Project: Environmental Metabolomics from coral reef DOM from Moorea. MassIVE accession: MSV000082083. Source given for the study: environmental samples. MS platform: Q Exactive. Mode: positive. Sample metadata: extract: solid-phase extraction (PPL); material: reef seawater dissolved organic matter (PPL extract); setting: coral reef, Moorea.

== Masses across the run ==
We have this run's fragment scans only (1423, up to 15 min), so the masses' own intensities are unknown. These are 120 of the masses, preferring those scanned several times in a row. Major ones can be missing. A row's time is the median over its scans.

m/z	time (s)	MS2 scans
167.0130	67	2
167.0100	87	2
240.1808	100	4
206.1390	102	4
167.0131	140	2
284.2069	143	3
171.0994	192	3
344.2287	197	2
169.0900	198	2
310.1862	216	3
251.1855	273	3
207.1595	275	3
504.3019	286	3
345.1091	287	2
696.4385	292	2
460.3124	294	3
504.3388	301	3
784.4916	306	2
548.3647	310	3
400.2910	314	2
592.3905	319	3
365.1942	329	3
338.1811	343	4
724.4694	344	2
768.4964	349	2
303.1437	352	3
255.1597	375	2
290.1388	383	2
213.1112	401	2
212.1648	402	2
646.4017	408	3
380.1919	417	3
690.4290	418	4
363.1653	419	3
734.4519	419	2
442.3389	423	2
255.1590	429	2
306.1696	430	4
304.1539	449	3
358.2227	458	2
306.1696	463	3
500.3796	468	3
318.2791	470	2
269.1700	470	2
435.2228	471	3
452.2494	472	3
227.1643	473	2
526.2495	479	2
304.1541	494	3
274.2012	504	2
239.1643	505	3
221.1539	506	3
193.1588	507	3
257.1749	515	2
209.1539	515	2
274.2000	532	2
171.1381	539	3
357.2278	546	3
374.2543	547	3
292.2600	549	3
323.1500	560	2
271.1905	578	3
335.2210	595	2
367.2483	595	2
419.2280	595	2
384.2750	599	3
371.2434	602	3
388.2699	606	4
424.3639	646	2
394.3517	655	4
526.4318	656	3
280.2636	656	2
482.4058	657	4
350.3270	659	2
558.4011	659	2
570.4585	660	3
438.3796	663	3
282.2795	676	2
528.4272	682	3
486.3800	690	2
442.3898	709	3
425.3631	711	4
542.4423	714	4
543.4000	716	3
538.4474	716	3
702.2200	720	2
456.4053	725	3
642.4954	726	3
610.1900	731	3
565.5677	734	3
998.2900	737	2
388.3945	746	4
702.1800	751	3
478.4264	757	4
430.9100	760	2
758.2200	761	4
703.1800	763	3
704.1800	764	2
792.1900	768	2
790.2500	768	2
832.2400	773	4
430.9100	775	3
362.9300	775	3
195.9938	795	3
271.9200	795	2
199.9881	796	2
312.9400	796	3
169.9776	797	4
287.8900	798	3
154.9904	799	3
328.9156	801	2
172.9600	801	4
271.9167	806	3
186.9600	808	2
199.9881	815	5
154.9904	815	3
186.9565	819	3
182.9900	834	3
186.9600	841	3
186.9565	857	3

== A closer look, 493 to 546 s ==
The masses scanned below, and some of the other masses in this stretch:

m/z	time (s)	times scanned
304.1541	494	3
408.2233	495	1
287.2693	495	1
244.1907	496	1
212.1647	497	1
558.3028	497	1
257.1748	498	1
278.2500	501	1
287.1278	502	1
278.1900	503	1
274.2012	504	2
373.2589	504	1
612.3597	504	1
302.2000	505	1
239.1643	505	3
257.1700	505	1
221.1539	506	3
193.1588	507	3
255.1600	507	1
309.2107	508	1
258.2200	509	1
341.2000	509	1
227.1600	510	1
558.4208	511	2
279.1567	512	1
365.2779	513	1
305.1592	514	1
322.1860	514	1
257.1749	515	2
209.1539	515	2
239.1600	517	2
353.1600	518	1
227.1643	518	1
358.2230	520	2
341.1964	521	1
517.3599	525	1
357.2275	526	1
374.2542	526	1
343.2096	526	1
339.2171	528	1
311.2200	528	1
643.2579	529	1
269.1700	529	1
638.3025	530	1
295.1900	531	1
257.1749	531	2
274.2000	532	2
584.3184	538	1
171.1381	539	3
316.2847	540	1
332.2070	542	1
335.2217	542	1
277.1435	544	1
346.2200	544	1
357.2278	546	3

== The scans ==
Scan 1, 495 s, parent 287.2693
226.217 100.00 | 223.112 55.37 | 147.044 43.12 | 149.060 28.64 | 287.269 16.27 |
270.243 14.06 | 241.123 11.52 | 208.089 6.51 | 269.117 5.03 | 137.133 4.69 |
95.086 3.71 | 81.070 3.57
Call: Ion C16H35N2O2+, likely [M+H]+ of C16H34N2O2; structure open.

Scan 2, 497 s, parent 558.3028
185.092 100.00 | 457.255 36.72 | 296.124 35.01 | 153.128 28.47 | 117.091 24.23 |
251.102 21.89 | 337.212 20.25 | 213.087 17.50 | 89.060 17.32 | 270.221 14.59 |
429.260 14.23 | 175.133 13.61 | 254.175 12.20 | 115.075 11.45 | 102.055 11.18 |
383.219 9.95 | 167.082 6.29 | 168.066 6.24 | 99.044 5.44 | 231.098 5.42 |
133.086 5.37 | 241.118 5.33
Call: Best ion formula, uncertain: C26H44N3O10+.
Fragment ions:
  457.255: C22H37N2O8+
  429.260: C21H37N2O7+
  383.219: C19H31N2O6+
  337.212: C18H29N2O4+
  296.124: C13H18N3O5+
  270.221: C19H28N+
  254.175: C14H24NO3+
  251.102: C12H15N2O4+
  241.118: C11H17N2O4+
  231.098: C9H15N2O5+
  213.087: C9H13N2O4+
  185.092: C8H13N2O3+
  175.133: C9H19O3+
  168.066: C8H10NO3+
  167.082: C8H11N2O2+
  153.128: C10H17O+
  133.086: C6H13O3+
  117.091: C6H13O2+
  115.075: C6H11O2+
  102.055: C4H8NO2+
  99.044: C5H7O2+
  89.060: C4H9O2+

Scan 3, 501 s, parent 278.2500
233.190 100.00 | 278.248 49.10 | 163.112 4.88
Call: Best ion formula, uncertain: C18H32NO+.
Fragment ions:
  278.248: C18H32NO+ (precursor)
  233.190: C16H25O+ (loss of C2H7N)
  163.112: C11H15O+

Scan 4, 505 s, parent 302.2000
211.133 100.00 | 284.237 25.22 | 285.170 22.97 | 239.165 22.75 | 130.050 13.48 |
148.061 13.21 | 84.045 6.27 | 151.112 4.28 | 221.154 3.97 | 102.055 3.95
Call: Fragments with one fitting formula: 84.045 C4H6NO+. No formula scored well. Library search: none.

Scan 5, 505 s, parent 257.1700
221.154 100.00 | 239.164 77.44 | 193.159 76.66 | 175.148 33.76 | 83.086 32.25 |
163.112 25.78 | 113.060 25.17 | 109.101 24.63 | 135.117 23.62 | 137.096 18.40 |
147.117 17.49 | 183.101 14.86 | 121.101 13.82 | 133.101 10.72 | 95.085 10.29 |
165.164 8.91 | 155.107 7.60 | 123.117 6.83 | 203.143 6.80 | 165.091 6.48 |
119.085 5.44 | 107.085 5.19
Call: Fragments with one fitting formula: 165.164 C12H21+, 135.117 C10H15+, 123.117 C9H15+, 121.101 C9H13+, 109.101 C8H13+, 107.085 C8H11+, 95.085 C7H11+, 83.086 C6H11+. No formula scored well. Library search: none.

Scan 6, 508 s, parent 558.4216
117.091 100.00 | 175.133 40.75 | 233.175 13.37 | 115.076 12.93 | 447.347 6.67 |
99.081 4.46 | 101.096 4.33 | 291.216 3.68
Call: Tentatively PPG (9), CC(O)COC(C)COC(C)COC(C)COC(C)COC(C)COC(C)COC(C)COC(C)CO (C27H56O10, [M+NH4]+).
Fragment ions:
  233.175: C12H25O4+
  175.133: C9H19O3+
  117.091: C6H13O2+
  115.076: C6H11O2+
  101.096: C6H13O+
  99.081: C6H11O+
Structure candidates for C27H56O10 [M+NH4]+, most likely first:
  PPG (9), CC(O)COC(C)COC(C)COC(C)COC(C)COC(C)COC(C)COC(C)COC(C)CO 0.67
  not listed 0.33

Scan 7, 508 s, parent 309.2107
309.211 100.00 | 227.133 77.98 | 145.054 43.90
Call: Best ion formula, uncertain: C16H29N4S+.
Fragment ions:
  309.211: C16H29N4S+ (precursor)
  227.133: C10H19N4S+ (loss of C6H10)
  145.054: C4H9N4S+
Structure candidates for C16H28N4S [M+H]+, most likely first:
  CN(C)c1nsc(N(C2CCCCC2)C2CCCCC2)n1 (in silico) 0.14
  not listed 0.86

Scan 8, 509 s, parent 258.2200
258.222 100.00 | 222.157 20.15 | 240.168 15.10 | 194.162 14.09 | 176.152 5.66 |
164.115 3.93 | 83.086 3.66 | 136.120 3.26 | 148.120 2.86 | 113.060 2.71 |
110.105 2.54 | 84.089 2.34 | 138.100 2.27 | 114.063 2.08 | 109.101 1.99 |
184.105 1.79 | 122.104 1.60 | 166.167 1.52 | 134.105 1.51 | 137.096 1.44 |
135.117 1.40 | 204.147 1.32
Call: Fragments with one fitting formula: 135.117 C10H15+, 109.101 C8H13+, 83.086 C6H11+. No formula scored well. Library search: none.

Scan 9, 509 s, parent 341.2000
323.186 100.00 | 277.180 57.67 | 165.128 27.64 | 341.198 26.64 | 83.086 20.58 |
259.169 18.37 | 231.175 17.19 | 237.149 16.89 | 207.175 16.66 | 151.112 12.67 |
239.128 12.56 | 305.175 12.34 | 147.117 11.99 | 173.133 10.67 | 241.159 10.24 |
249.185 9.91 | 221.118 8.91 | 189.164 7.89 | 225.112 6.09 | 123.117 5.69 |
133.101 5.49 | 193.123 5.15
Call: Fragments with one fitting formula: 173.133 C13H17+, 165.128 C11H17O+, 151.112 C10H15O+, 147.117 C11H15+, 133.101 C10H13+, 123.117 C9H15+, 83.086 C6H11+. No formula scored well. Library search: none.

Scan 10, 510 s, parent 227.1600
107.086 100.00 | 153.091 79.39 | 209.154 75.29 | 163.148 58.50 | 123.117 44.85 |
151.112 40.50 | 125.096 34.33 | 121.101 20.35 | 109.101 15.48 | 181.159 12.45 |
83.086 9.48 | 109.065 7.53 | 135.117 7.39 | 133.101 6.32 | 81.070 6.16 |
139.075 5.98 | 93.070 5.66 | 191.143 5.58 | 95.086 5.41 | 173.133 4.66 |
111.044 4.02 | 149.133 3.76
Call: No formula scored well. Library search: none.

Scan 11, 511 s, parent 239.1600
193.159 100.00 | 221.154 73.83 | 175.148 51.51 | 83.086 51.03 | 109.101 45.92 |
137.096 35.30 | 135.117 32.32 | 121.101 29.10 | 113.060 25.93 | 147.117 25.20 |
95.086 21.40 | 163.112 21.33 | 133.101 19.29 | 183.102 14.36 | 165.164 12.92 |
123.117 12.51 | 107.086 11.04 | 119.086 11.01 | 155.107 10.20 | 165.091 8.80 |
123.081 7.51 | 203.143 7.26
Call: Fragments with one fitting formula: 83.086 C6H11+. No formula scored well. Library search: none.

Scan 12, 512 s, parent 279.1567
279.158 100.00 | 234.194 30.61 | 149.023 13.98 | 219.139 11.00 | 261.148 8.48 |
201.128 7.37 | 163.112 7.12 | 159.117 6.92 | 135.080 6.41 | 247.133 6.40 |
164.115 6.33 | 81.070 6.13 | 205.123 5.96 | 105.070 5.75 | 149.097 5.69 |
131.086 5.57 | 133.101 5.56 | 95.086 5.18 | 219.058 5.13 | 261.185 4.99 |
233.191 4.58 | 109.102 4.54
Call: Ion C14H24NaO4+, likely [M+Na]+ of C14H24O4; structure open. Another ion of the same compound would help confirm this.
Fragment ions:
  279.158: C14H24NaO4+ (precursor)
  219.139: C14H19O2+
  205.123: C13H17O2+
  201.128: C14H17O+
  163.112: C11H15O+
  159.117: C12H15+
  149.097: C10H13O+
  135.080: C9H11O+
  133.101: C10H13+
  131.086: C10H11+
  109.102: C8H13+
  105.070: C8H9+
  95.086: C7H11+
  81.070: C6H9+

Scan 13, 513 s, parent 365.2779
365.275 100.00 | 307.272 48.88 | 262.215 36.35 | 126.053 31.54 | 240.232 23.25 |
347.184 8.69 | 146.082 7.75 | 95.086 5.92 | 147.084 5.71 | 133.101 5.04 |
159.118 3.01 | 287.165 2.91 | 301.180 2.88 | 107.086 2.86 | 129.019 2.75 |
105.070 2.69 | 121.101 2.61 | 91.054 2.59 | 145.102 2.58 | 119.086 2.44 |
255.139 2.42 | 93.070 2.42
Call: Fragments with one fitting formula: 159.118 C12H15+, 146.082 C6H12NO3+, 145.102 C11H13+, 133.101 C10H13+, 129.019 C5H5O4+, 121.101 C9H13+, 107.086 C8H11+, 105.070 C8H9+, 95.086 C7H11+, 91.054 C7H7+. No formula scored well. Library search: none.

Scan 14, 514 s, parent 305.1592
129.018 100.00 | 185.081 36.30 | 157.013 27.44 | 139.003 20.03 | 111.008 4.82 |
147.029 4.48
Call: Tentatively 5-butoxy-3-butoxycarbonyl-3-hydroxy-5-oxopentanoic acid, CCCCOC(=O)CC(O)(CC(=O)O)C(=O)OCCCC or a related isomer (C14H24O7, [M+H]+).
Fragment ions:
  185.081: C9H13O4+
  157.013: C6H5O5+
  147.029: C5H7O5+
  129.018: C5H5O4+
  111.008: C5H3O3+
Structure candidates for C14H24O7 [M+H]+, most likely first:
  5-butoxy-3-butoxycarbonyl-3-hydroxy-5-oxopentanoic acid, CCCCOC(=O)CC(O)(CC(=O)O)C(=O)OCCCC 0.19
  1,3-Dibutyl citrate, CCCCOC(=O)CC(O)(CC(=O)OCCCC)C(=O)O 0.19
  CCCCOC(=O)CC(O)(CC(=O)OCC)C(=O)OCC 0.03
  not listed 0.59

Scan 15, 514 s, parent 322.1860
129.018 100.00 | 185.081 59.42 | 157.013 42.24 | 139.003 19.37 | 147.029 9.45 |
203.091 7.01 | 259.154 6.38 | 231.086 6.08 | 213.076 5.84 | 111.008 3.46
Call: Elutes with scan 14, and together they fit one molecule, C14H24O7, as [M+H]+ there and [M+NH4]+ here. Without that clue: Tentatively 1,3-Dibutyl citrate, CCCCOC(=O)CC(O)(CC(=O)OCCCC)C(=O)O or a related isomer (C14H24O7, [M+NH4]+).
Fragment ions:
  259.154: C13H23O5+ (loss of CH5NO2)
  203.091: C9H15O5+
  157.013: C6H5O5+
  147.029: C5H7O5+
  129.018: C5H5O4+
Structure candidates for C14H24O7 [M+NH4]+, most likely first:
  1,3-Dibutyl citrate, CCCCOC(=O)CC(O)(CC(=O)OCCCC)C(=O)O 0.28
  5-butoxy-3-butoxycarbonyl-3-hydroxy-5-oxopentanoic acid, CCCCOC(=O)CC(O)(CC(=O)O)C(=O)OCCCC 0.09
  not listed 0.63

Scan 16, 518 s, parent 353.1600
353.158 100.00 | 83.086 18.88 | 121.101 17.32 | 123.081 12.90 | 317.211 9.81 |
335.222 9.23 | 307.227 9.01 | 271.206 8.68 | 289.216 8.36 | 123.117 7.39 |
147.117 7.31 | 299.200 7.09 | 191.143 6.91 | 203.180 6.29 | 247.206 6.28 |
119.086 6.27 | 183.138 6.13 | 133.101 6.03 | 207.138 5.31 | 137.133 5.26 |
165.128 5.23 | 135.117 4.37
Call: Fragments with one fitting formula: 165.128 C11H17O+, 147.117 C11H15+, 137.133 C10H17+, 135.117 C10H15+, 133.101 C10H13+, 123.117 C9H15+, 123.081 C8H11O+, 121.101 C9H13+, 119.086 C9H11+, 83.086 C6H11+. No formula scored well. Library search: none.

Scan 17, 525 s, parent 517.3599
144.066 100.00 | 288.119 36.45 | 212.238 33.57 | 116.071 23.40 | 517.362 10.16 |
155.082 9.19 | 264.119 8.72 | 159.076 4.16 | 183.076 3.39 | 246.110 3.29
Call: Fragments with one fitting formula: 155.082 C7H11N2O2+, 144.066 C6H10NO3+, 116.071 C5H10NO2+. Tentative formulas, best first: C25H49N4O7+ 0.11. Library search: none.

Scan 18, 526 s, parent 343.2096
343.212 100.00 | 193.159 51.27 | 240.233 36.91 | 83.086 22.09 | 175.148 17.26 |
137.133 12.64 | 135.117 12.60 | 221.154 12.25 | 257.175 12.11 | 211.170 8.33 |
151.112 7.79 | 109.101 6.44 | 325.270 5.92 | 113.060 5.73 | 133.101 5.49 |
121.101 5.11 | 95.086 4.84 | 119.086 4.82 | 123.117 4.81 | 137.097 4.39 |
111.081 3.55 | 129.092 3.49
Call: Best ion formula, uncertain: C18H31O6+.
Fragment ions:
  343.212: C18H31O6+ (precursor)
  257.175: C14H25O4+ (loss of C4H6O2)
  221.154: C14H21O2+
  211.170: C13H23O2+
  193.159: C13H21O+
  175.148: C13H19+
  151.112: C10H15O+
  137.133: C10H17+
  137.097: C9H13O+
  135.117: C10H15+
  133.101: C10H13+
  129.092: C7H13O2+
  123.117: C9H15+
  121.101: C9H13+
  119.086: C9H11+
  113.060: C6H9O2+
  111.081: C7H11O+
  109.101: C8H13+
  95.086: C7H11+
  83.086: C6H11+

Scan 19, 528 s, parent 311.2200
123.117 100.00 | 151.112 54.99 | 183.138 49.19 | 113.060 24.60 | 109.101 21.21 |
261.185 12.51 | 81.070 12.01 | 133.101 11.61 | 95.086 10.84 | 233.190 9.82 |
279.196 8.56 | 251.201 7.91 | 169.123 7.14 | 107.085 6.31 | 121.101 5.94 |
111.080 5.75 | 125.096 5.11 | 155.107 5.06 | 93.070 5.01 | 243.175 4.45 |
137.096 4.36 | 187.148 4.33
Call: Fragments with one fitting formula: 155.107 C9H15O2+, 151.112 C10H15O+, 133.101 C10H13+, 123.117 C9H15+, 121.101 C9H13+, 113.060 C6H9O2+, 111.080 C7H11O+, 109.101 C8H13+, 107.085 C8H11+, 95.086 C7H11+, 93.070 C7H9+, 81.070 C6H9+. Tentative formulas, best first: C16H32NaO4+ 0.11. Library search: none.

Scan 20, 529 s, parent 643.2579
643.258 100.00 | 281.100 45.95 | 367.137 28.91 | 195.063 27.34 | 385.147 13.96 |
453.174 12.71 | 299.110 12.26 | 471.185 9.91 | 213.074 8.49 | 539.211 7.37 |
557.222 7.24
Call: Likely CC(O)CC(=O)OC(C)CC(=O)OC(C)CC(=O)OC(C)CC(=O)OC(C)CC(=O)OC(C)CC(=O)OC(C)CC(=O)O (C28H44O15, [M+Na]+).
Fragment ions:
  643.258: C28H44NaO15+ (precursor)
  539.211: C24H36NaO12+
  385.147: C16H26NaO9+
  367.137: C16H24NaO8+
  299.110: C12H20NaO7+
  281.100: C12H18NaO6+
  213.074: C8H14NaO5+
  195.063: C8H12NaO4+
Structure candidates for C28H44O15 [M+Na]+, most likely first:
  CC(O)CC(=O)OC(C)CC(=O)OC(C)CC(=O)OC(C)CC(=O)OC(C)CC(=O)OC(C)CC(=O)OC(C)CC(=O)O 0.80
  not listed 0.20

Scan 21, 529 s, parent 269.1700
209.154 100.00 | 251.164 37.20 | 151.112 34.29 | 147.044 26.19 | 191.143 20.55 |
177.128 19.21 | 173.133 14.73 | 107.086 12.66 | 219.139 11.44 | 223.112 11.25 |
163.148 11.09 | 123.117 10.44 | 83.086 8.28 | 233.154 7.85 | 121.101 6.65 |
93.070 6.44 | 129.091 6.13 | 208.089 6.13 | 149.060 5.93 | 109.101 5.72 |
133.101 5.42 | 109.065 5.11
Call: Fragments with one fitting formula: 163.148 C12H19+, 151.112 C10H15O+, 133.101 C10H13+, 123.117 C9H15+, 121.101 C9H13+, 109.101 C8H13+, 109.065 C7H9O+, 107.086 C8H11+, 93.070 C7H9+, 83.086 C6H11+. No formula scored well. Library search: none.

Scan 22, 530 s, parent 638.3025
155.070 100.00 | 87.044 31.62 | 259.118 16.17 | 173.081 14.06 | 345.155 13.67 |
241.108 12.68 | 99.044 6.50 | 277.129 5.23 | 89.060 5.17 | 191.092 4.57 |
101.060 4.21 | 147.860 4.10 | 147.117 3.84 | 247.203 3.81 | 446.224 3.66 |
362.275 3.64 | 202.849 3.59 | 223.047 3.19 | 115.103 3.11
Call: Elutes with scan 20, and the two masses fit one molecule, C28H44O15, as [M+Na]+ there and [M+NH4]+ here. Likely CC(O)CC(=O)OC(C)CC(=O)OC(C)CC(=O)OC(C)CC(=O)OC(C)CC(=O)OC(C)CC(=O)OC(C)CC(=O)O (C28H44O15, [M+NH4]+).
Fragment ions:
  345.155: C16H25O8+
  277.129: C12H21O7+
  259.118: C12H19O6+
  241.108: C12H17O5+
  191.092: C8H15O5+
  173.081: C8H13O4+
  155.070: C8H11O3+
  101.060: C5H9O2+
  99.044: C5H7O2+
  89.060: C4H9O2+
  87.044: C4H7O2+
Structure candidates for C28H44O15 [M+NH4]+, most likely first:
  CC(O)CC(=O)OC(C)CC(=O)OC(C)CC(=O)OC(C)CC(=O)OC(C)CC(=O)OC(C)CC(=O)OC(C)CC(=O)O 0.73
  not listed 0.27

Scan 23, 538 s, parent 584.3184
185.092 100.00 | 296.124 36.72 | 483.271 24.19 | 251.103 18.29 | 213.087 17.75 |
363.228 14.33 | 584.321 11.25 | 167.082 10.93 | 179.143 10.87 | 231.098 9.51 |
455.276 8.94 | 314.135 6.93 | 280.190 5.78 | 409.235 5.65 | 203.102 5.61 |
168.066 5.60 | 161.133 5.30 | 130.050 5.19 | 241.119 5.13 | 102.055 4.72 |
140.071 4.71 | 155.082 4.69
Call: Best ion formula, uncertain: C28H46N3O10+.
Fragment ions:
  584.321: C28H46N3O10+ (precursor)
  483.271: C24H39N2O8+
  455.276: C23H39N2O7+
  409.235: C21H33N2O6+
  363.228: C20H31N2O4+
  314.135: C13H20N3O6+
  296.124: C13H18N3O5+
  280.190: C16H26NO3+
  251.103: C12H15N2O4+
  241.119: C11H17N2O4+
  231.098: C9H15N2O5+
  213.087: C9H13N2O4+
  203.102: C8H15N2O4+
  185.092: C8H13N2O3+
  179.143: C12H19O+
  168.066: C8H10NO3+
  167.082: C8H11N2O2+
  161.133: C12H17+
  155.082: C7H11N2O2+
  140.071: C7H10NO2+
  130.050: C5H8NO3+
  102.055: C4H8NO2+

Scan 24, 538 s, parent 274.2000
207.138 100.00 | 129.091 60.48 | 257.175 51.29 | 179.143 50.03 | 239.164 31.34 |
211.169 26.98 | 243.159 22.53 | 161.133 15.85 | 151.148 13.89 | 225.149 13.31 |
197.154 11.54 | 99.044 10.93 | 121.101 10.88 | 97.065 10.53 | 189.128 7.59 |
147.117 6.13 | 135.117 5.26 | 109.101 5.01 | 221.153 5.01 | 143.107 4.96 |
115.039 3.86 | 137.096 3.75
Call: Best ion formula, uncertain: C14H28NO4+.
Fragment ions:
  257.175: C14H25O4+ (loss of NH3)
  243.159: C13H23O4+ (loss of CH5N)
  239.164: C14H23O3+ (loss of H2O + NH3)
  225.149: C13H21O3+
  221.153: C14H21O2+ (loss of 2 H2O + NH3)
  211.169: C13H23O2+ (loss of CH5NO2)
  207.138: C13H19O2+
  197.154: C12H21O2+ (loss of C2H7NO2)
  189.128: C13H17O+
  179.143: C12H19O+
  161.133: C12H17+
  151.148: C11H19+
  147.117: C11H15+
  143.107: C8H15O2+
  135.117: C10H15+
  129.091: C7H13O2+
  121.101: C9H13+
  109.101: C8H13+
  99.044: C5H7O2+
  97.065: C6H9O+

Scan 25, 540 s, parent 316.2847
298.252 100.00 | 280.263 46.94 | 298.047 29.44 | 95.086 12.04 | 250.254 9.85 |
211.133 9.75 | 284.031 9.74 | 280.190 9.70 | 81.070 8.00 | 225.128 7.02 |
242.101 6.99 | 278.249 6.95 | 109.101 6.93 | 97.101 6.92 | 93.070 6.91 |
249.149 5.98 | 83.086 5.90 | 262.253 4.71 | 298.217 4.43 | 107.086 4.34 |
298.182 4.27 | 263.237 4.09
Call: Best ion formula, uncertain: C18H38NO3+.

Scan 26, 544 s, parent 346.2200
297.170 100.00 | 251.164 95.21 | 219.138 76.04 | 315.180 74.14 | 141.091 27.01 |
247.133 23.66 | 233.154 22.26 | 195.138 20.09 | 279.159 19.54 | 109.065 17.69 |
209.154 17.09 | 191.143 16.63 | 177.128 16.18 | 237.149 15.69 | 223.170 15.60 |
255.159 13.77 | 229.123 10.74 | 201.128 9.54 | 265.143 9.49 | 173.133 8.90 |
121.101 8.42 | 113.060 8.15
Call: Fragments with one fitting formula: 173.133 C13H17+, 141.091 C8H13O2+, 121.101 C9H13+, 113.060 C6H9O2+, 109.065 C7H9O+. No formula scored well. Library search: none.

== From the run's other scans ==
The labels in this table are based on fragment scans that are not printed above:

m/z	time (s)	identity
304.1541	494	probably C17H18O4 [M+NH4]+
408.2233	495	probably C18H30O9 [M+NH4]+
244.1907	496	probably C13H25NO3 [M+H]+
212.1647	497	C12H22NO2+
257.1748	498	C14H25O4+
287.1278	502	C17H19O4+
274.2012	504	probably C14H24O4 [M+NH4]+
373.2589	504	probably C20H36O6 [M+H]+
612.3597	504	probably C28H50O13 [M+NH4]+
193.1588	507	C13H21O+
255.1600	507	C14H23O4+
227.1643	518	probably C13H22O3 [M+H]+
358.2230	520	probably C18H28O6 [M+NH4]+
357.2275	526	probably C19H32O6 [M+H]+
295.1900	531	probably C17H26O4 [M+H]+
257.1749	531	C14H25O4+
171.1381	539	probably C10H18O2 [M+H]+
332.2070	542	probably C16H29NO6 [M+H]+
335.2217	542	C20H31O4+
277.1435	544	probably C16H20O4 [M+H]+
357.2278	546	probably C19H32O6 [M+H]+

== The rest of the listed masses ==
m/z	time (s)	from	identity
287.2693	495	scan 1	probably C16H34N2O2 [M+H]+
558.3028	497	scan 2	tentatively C26H44N3O10+
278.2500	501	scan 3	tentatively C18H32NO+
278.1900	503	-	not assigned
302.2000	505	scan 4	not assigned
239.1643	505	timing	probably [M+H-H2O]+ of the molecule that gives 274.2012 (C14H24O4)
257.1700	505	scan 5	not assigned
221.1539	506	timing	probably [M+H-2H2O]+ of the molecule that gives 274.2012 (C14H24O4)
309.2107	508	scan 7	tentatively C16H29N4S+
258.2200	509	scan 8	not assigned
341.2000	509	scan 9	not assigned
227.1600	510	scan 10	not assigned
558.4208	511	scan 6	tentatively PPG (9), C27H56O10 [M+NH4]+, usually a lab contaminant
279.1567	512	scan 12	probably C14H24O4 [M+Na]+
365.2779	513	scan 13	not assigned
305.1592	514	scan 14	tentatively 5-butoxy-3-butoxycarbonyl-3-hydroxy-5-oxopentanoic acid or an isomer, C14H24O7 [M+H]+
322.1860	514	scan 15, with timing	tentatively 1,3-Dibutyl citrate or an isomer, C14H24O7 [M+NH4]+, usually a lab contaminant, though it may just be [M+NH4]+ of the molecule that gives 305.1592 (C14H24O7)
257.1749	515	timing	probably [M+H]+ of the molecule that gives 279.1567 (C14H24O4)
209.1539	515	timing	probably [M+H-H2O]+ of the molecule that gives 227.1643 (C13H22O3)
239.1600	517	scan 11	not assigned
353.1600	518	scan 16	not assigned
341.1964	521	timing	probably [M+H]+ of the molecule that gives 358.2230 (C18H28O6)
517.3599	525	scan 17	not assigned
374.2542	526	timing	probably [M+NH4]+ of the molecule that gives 357.2275 (C19H32O6)
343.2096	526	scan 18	tentatively C18H31O6+
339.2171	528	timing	probably [M+H-H2O]+ of the molecule that gives 357.2275 (C19H32O6)
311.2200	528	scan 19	not assigned
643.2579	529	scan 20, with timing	probably [M+Na]+ of the molecule that gives 638.3025 (C28H44O15), usually a lab contaminant
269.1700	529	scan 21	not assigned
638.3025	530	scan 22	likely CC(O)CC(=O)OC(C)CC(=O)OC(C)CC(=O)OC(C)CC(=O)OC(C)CC(=O)OC(C)CC(=O)OC(C)CC(=O)O, C28H44O15 [M+NH4]+, usually a lab contaminant
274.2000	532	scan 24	tentatively C14H28NO4+
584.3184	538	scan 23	tentatively C28H46N3O10+
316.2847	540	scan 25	tentatively C18H38NO3+
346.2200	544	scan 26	not assigned

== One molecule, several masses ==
- At 504 s, 3 masses probably come from one molecule, C14H24O4: 274.2012 [M+NH4]+, 239.1643 [M+H-H2O]+ and 221.1539 [M+H-2H2O]+.
- At 512 s, 2 masses probably come from one molecule, C14H24O4: 279.1567 [M+Na]+ and 257.1749 [M+H]+.
- At 518 s, 2 masses probably come from one molecule, C13H22O3: 227.1643 [M+H]+ and 209.1539 [M+H-H2O]+.
- At 520 s, 2 masses probably come from one molecule, C18H28O6: 358.2230 [M+NH4]+ and 341.1964 [M+H]+.
- At 526 s, 3 masses probably come from one molecule, C19H32O6: 357.2275 [M+H]+, 374.2542 [M+NH4]+ and 339.2171 [M+H-H2O]+.
- At 530 s, 2 masses probably come from one molecule, likely CC(O)CC(=O)OC(C)CC(=O)OC(C)CC(=O)OC(C)CC(=O)OC(C)CC(=O)OC(C)CC(=O)OC(C)CC(=O)O (C28H44O15), usually a lab contaminant: 638.3025 [M+NH4]+ and 643.2579 [M+Na]+.